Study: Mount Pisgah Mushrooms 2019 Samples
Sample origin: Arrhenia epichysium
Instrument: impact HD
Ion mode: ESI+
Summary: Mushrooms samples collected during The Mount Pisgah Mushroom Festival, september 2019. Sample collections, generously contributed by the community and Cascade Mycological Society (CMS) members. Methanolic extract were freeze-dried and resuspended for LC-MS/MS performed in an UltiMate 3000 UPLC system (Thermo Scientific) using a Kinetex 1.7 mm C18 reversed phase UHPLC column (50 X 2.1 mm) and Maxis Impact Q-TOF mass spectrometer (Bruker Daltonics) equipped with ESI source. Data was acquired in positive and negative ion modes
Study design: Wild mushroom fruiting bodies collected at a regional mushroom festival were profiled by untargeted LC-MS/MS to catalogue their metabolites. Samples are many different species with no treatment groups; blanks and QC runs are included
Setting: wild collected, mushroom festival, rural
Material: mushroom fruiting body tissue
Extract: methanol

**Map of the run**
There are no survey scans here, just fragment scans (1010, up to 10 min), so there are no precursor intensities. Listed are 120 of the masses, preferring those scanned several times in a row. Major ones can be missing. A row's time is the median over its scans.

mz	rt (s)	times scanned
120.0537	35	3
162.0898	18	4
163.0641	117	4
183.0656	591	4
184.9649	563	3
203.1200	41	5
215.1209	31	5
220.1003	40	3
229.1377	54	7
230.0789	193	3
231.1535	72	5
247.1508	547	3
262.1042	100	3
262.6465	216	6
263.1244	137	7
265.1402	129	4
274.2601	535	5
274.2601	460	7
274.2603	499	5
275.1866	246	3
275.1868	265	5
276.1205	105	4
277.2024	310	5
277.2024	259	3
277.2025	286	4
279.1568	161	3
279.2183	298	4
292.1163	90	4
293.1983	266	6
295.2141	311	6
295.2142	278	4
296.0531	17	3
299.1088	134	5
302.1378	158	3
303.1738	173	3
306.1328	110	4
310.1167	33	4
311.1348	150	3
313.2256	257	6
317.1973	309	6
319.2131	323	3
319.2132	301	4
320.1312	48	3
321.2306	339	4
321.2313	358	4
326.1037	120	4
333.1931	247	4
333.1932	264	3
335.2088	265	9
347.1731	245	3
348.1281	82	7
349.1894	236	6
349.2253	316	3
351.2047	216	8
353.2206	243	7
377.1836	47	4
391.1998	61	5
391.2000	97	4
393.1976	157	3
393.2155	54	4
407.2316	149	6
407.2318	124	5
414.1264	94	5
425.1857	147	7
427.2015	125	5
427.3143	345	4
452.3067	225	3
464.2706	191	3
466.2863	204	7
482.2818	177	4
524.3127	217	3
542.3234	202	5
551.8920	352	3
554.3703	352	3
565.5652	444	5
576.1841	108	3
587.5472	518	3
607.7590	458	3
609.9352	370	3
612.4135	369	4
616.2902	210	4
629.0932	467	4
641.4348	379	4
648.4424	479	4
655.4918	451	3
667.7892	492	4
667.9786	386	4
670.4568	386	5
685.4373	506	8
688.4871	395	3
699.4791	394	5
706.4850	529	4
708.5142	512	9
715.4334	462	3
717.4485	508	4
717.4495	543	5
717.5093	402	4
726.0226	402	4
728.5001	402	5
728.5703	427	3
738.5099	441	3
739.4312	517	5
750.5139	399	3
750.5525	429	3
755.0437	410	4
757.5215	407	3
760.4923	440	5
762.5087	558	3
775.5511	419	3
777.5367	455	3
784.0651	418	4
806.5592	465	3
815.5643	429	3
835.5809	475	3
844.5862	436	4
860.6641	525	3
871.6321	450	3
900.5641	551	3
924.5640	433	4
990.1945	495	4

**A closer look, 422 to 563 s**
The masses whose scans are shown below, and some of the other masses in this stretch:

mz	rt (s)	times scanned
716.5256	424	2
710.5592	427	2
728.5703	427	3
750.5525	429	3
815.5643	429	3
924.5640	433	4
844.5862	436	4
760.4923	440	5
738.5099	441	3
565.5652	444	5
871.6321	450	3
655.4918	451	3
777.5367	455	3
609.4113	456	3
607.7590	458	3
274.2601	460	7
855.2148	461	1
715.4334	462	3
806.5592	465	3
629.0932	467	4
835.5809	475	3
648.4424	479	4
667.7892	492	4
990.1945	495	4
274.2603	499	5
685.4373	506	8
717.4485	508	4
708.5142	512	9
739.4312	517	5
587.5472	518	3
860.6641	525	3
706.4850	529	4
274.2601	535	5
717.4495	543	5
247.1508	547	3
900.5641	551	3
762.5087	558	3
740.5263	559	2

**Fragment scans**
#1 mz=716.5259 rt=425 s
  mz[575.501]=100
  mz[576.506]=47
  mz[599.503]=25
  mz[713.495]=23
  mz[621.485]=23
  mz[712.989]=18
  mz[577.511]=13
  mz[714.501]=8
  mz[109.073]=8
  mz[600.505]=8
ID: phosphatidylethanolamine; PE 34:2; C39H74NO8P; [M+H]+.
Peak formulas, by exact mass:
- 621.485 = C34H70O7P+
- 575.501 = C37H67O4+

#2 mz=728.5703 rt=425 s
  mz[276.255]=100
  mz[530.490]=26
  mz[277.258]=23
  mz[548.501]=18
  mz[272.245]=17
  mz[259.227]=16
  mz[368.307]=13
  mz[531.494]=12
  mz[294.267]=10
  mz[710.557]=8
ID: Likely the lipid HexCer 35:2;O3 (C41H77NO9, [M+H]+). A better scan would help confirm this. Estimated probability 0.70.
Peak formulas, by exact mass:
- 710.557 = C41H76NO8+
- 548.501 = C35H66NO3+
- 368.307 = C26H40O+•
- 276.255 = C15H34NO3+
- 259.227 = C15H31O3+

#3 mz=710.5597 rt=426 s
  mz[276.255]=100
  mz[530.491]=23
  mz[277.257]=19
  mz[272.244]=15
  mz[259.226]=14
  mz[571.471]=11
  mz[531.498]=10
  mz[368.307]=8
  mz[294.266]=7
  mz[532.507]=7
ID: Elutes with scan 2, and together they fit one molecule, C41H77NO9, as [M+H]+ there and [M+H-H2O]+ here. So this ion is probably C41H76NO8+.

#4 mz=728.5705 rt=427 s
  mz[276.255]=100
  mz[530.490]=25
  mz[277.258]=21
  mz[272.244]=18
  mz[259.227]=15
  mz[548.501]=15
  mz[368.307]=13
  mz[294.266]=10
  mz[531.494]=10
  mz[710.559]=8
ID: Tentative composition C41H78NO9+. A better scan would help confirm this.

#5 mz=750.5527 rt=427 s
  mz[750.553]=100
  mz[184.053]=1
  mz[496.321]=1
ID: Comes out with scan 2, and the two masses fit one molecule, C41H77NO9, as [M+H]+ there and [M+Na]+ here. So this ion is probably C41H77NNaO9+.
Peak formulas, by exact mass:
- 750.553 = precursor
- 184.053 = C12H8O2+•

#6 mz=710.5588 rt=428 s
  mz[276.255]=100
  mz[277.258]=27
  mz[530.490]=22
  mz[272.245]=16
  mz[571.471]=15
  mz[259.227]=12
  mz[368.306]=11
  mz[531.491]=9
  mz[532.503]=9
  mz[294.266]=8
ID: Appears at about the same time as scan 2, and the two masses fit one molecule, C41H77NO9, as [M+H]+ there and [M+H-H2O]+ here. From this scan alone: Likely the lipid HexCer 35:3;O2 (C41H75NO8, [M+H]+). A better scan would help confirm this. Estimated probability 0.74.
Peak formulas, by exact mass:
- 368.306 = C26H40O+•
- 276.255 = C15H34NO3+
- 259.227 = C15H31O3+

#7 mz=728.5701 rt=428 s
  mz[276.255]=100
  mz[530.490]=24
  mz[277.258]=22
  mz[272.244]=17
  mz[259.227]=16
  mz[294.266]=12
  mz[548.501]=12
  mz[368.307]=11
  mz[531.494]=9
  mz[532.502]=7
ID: Tentative composition C41H78NO9+. A better scan would help confirm this.

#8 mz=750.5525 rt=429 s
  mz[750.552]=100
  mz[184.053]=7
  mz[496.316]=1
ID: Comes out with scan 2, and the two masses fit one molecule, C41H77NO9, as [M+H]+ there and [M+Na]+ here. Without that clue: Tentative composition C43H76NO9+. A better scan would help confirm this. Estimated probability 0.72.
Peak formulas, by exact mass:
- 750.552 = precursor
- 184.053 = C12H8O2+•

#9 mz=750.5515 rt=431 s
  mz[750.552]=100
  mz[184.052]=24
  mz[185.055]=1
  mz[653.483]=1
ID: Comes out with scan 2, and together they fit one molecule, C41H77NO9, as [M+H]+ there and [M+Na]+ here. From this scan alone: Tentative composition C43H76NO9+. A better scan would help confirm this. Estimated probability 0.69.
Peak formulas, by exact mass:
- 750.552 = precursor
- 184.052 = C12H8O2+•

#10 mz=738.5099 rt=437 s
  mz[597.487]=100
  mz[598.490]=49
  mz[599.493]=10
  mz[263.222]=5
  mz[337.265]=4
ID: Lipid: PE 36:5 (C41H72NO8P, [M+H]+).
Peak formulas, by exact mass:
- 597.487 = C39H65O4+
- 263.222 = C14H31O4+

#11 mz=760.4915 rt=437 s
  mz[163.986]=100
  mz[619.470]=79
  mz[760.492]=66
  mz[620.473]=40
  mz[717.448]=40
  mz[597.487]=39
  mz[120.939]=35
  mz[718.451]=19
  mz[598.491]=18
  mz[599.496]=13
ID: Comes out with scan 10, and together they fit one molecule, C41H72NO8P, as [M+H]+ there and [M+Na]+ here. Likely the lipid PE 36:5 (C41H72NO8P, [M+Na]+). This ion alone may not settle the call. Estimated probability 0.72.
Peak formulas, by exact mass:
- 760.492 = precursor
- 717.448 = C39H67NaO8P+

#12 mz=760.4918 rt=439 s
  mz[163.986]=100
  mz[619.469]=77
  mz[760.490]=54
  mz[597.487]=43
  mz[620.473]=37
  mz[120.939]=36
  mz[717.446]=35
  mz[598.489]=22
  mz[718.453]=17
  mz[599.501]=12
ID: Comes out with scan 10, and together they fit one molecule, C41H72NO8P, as [M+H]+ there and [M+Na]+ here. That would make the ion C41H72NNaO8P+.
Peak formulas, by exact mass:
- 760.490 = precursor
- 718.453 = C39H68NaO8P+•
- 717.446 = C39H67NaO8P+
- 619.469 = C39H64NaO4+

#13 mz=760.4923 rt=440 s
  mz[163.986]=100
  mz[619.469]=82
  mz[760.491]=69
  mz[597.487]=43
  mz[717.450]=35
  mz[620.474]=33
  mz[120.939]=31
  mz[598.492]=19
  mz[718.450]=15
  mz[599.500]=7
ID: Elutes with scan 10, and together they fit one molecule, C41H72NO8P, as [M+H]+ there and [M+Na]+ here. That would make the ion C41H72NNaO8P+.
Peak formulas, by exact mass:
- 760.491 = precursor
- 717.450 = C39H67NaO8P+
- 619.469 = C39H64NaO4+

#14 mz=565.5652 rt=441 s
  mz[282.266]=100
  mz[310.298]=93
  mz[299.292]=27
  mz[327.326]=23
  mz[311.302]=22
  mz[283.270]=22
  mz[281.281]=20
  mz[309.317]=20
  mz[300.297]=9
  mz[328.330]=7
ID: Ranked ion formulas (unconfirmed): C36H73N2O2+, score 0.10.

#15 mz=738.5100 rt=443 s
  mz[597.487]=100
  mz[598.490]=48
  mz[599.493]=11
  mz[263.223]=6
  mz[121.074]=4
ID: Lipid: PE 36:5 (C41H72NO8P, [M+H]+).
Peak formulas, by exact mass:
- 597.487 = C39H65O4+
- 263.223 = C14H31O4+

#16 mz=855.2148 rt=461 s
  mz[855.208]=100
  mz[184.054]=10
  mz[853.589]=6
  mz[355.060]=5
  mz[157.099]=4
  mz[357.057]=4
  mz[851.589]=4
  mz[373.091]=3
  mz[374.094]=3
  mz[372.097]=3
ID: Composition C42H40NaO18+; not identified further. A better scan would help confirm this.

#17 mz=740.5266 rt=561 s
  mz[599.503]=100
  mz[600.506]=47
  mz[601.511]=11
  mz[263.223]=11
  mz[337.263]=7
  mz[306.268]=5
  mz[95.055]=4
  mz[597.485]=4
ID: phosphatidylethanolamine; PE 36:4; C41H74NO8P; [M+H]+.
Peak formulas, by exact mass:
- 599.503 = C39H67O4+
- 263.223 = C14H31O4+

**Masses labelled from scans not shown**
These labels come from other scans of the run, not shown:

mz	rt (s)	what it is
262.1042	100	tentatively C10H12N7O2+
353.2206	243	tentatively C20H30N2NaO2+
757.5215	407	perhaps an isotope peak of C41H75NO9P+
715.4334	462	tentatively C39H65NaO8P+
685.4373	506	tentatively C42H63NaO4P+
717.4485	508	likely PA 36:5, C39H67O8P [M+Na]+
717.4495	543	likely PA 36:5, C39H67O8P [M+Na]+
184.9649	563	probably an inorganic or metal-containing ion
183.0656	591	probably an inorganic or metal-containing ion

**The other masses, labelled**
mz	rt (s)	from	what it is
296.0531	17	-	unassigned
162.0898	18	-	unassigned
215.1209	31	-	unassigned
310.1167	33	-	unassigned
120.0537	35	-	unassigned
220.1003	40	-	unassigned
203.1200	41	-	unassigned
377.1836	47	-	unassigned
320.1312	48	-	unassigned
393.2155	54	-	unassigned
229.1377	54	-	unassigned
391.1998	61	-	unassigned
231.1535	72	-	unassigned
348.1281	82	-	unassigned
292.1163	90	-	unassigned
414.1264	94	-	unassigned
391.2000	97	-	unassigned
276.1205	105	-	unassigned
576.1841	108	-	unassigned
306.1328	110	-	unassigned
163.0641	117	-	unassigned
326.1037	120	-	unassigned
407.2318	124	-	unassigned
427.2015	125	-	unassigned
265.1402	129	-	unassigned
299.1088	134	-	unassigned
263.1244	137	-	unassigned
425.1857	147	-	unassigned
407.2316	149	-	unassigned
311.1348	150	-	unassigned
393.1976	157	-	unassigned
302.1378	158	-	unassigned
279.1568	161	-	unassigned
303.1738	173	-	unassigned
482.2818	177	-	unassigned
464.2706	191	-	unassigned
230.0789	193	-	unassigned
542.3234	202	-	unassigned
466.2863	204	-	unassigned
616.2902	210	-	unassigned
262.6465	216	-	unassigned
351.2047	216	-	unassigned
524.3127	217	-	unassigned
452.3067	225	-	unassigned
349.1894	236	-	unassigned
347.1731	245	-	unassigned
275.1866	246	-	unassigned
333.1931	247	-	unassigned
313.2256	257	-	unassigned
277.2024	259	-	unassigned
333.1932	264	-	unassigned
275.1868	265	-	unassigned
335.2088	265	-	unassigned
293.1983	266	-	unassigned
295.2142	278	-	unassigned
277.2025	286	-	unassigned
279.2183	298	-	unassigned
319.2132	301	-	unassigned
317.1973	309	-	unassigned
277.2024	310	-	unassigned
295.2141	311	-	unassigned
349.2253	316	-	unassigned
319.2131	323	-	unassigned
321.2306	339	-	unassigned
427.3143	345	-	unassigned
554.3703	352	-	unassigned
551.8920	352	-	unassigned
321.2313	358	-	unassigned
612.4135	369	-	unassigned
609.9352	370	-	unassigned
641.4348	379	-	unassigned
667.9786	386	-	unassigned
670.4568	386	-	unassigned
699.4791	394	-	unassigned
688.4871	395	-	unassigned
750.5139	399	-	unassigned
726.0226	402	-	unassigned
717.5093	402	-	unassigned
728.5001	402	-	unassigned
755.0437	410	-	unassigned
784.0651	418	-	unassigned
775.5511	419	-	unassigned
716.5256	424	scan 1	PE 34:2, C39H74NO8P [M+H]+
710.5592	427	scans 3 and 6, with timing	likely HexCer 35:3;O2, C41H75NO8 [M+H]+, though it may just be [M+H-H2O]+ of the molecule that gives 728.5703 (likely HexCer 35:2;O3)
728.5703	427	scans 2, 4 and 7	likely HexCer 35:2;O3, C41H77NO9 [M+H]+
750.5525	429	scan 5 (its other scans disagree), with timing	probably [M+Na]+ of the molecule that gives 728.5703 (likely HexCer 35:2;O3)
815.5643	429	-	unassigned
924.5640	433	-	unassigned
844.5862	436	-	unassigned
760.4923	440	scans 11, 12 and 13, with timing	probably [M+Na]+ of the molecule that gives 738.5099 (PE 36:5)
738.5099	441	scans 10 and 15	PE 36:5, C41H72NO8P [M+H]+
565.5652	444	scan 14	unassigned
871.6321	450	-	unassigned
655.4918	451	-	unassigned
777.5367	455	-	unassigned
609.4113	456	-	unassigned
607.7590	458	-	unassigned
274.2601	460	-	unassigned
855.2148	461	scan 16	probably C42H40NaO18+
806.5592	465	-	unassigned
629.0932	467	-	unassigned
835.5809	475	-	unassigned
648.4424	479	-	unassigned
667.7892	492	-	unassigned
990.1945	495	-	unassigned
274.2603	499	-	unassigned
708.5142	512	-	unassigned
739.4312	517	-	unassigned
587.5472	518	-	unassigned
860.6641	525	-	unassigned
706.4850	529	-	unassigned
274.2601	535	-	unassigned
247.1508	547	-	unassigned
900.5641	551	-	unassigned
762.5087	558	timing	probably [M+Na]+ of the molecule that gives 740.5263 (PE 36:4)
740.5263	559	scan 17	PE 36:4, C41H74NO8P [M+H]+

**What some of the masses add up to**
- At 427 s, 2 masses probably come from one molecule, likely HexCer 35:2;O3 (C41H77NO9): 728.5703 [M+H]+ and 750.5525 [M+Na]+.
- At 441 s, 2 masses probably come from one molecule, PE 36:5 (C41H72NO8P): 738.5099 [M+H]+ and 760.4923 [M+Na]+.
- At 559 s, 2 masses probably come from one molecule, PE 36:4 (C41H74NO8P): 740.5263 [M+H]+ and 762.5087 [M+Na]+.